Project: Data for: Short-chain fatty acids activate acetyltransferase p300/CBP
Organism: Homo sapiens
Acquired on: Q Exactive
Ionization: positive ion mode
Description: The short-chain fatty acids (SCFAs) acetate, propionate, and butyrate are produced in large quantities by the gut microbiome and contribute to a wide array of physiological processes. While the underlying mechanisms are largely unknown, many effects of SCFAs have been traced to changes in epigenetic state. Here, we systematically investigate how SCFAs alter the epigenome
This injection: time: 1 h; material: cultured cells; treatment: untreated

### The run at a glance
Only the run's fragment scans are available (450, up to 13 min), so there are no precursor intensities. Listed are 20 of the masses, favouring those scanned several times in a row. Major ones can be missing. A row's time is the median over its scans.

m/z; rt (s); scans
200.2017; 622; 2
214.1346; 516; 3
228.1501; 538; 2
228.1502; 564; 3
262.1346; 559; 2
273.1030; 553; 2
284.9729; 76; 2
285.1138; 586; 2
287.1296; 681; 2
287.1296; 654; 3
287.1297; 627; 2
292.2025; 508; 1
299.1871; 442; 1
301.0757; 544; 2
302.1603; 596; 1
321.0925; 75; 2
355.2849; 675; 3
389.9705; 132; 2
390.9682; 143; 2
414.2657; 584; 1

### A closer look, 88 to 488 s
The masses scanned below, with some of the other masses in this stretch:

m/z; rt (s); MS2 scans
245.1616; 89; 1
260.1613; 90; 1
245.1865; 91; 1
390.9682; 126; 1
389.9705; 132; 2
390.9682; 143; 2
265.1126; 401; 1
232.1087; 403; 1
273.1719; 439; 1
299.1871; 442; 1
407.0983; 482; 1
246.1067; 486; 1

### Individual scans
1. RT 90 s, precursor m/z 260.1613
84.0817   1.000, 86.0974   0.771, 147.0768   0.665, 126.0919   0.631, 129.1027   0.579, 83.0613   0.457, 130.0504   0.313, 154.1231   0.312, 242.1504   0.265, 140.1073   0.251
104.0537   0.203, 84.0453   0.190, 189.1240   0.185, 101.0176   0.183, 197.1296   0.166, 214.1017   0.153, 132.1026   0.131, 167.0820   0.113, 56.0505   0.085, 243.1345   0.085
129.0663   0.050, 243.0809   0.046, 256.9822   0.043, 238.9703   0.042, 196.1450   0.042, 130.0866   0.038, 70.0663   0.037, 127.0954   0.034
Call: C11H22N3O4+; most likely C11H21N3O4 as [M+H]+. No structure assigned. Class: Carboxylic acids and derivatives.
Peaks: 56.0505: C3H6N+; 83.0613: C4H7N2+; 84.0453: C4H6NO+; 84.0817: C5H10N+; 86.0974: C5H12N+; 126.0919: C7H12NO+; 129.0663: C5H9N2O2+; 129.1027: C6H13N2O+; 130.0504: C5H8NO3+; 132.1026: C6H14NO2+; 140.1073: C8H14NO+; 147.0768: C5H11N2O3+; 154.1231: C9H16NO+; 167.0820: C8H11N2O2+; 189.1240: C8H17N2O3+ (C3H5NO lost); 196.1450: C10H18N3O+ (CH2O2 + H2O lost); 197.1296: C10H17N2O2+ (CH5NO2 lost); 242.1504: C11H20N3O3+ (H2O lost); 243.1345: C11H19N2O4+ (NH3 lost)

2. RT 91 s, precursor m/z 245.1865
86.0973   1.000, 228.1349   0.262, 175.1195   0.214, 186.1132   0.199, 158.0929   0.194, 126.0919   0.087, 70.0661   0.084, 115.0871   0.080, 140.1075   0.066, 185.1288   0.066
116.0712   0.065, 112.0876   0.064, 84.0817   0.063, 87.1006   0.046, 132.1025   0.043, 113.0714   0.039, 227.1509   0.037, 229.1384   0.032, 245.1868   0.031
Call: C12H25N2O3+; most likely C12H24N2O3 as [M+H]+. No structure assigned. Class: Carboxylic acids and derivatives.
Peaks: 70.0661: C4H8N+; 84.0817: C5H10N+; 86.0973: C5H12N+; 115.0871: C5H11N2O+; 116.0712: C5H10NO2+; 126.0919: C7H12NO+; 132.1025: C6H14NO2+; 140.1075: C8H14NO+; 185.1288: C9H17N2O2+ (C3H8O lost); 186.1132: C9H16NO3+ (C3H9N lost); 245.1868: precursor
Candidates for C12H24N2O3 [M+H]+, with the chance of each: Leucylleucine, CC(C)CC(N)C(=O)NC(CC(C)C)C(=O)O 0.12; H-Leu-Ile-OH, CCC(C)C(NC(=O)C(N)CC(C)C)C(=O)O 0.05; none of these 0.83

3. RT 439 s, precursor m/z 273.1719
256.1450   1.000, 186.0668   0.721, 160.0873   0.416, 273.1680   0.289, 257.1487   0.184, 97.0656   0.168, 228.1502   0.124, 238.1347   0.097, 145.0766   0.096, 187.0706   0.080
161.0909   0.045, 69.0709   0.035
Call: Best ion formula, uncertain: C15H21N4O+.
Peaks: 97.0656: C6H9O+; 145.0766: C9H9N2+; 160.0873: C9H10N3+; 186.0668: C10H8N3O+ (C5H13N lost); 228.1502: C14H18N3+ (CH3NO lost); 238.1347: C15H16N3+ (H2O + NH3 lost); 256.1450: C15H18N3O+ (NH3 lost)

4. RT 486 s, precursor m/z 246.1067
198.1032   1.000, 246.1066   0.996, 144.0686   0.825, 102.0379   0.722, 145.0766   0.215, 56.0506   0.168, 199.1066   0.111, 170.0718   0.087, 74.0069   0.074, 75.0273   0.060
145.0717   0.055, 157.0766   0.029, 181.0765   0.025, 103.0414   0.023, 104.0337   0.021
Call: C13H16N3S+; most likely C13H15N3S as [M+H]+. No structure assigned.
Peaks: 56.0506: C3H6N+; 74.0069: C2H4NS+; 75.0273: C3H7S+; 102.0379: C4H8NS+; 144.0686: C9H8N2+•; 145.0766: C9H9N2+; 170.0718: C10H8N3+ (C3H8S lost); 198.1032: C12H12N3+ (CH4S lost); 246.1066: precursor
Candidates for C13H15N3S [M+H]+, with the chance of each: CCC(=NNc1ccc2ccccc2n1)SC (in silico) 0.22; none of these 0.78

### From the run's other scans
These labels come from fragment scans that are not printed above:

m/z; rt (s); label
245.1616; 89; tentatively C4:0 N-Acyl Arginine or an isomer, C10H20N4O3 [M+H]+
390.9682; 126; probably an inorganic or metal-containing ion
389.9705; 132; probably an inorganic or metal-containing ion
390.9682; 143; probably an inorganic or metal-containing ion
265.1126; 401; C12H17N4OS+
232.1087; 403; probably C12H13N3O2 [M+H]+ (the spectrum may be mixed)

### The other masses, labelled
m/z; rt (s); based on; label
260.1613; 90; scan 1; probably C11H21N3O4 [M+H]+
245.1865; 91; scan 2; probably C12H24N2O3 [M+H]+
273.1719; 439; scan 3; tentatively C15H21N4O+
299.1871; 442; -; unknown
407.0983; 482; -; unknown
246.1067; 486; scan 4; probably C13H15N3S [M+H]+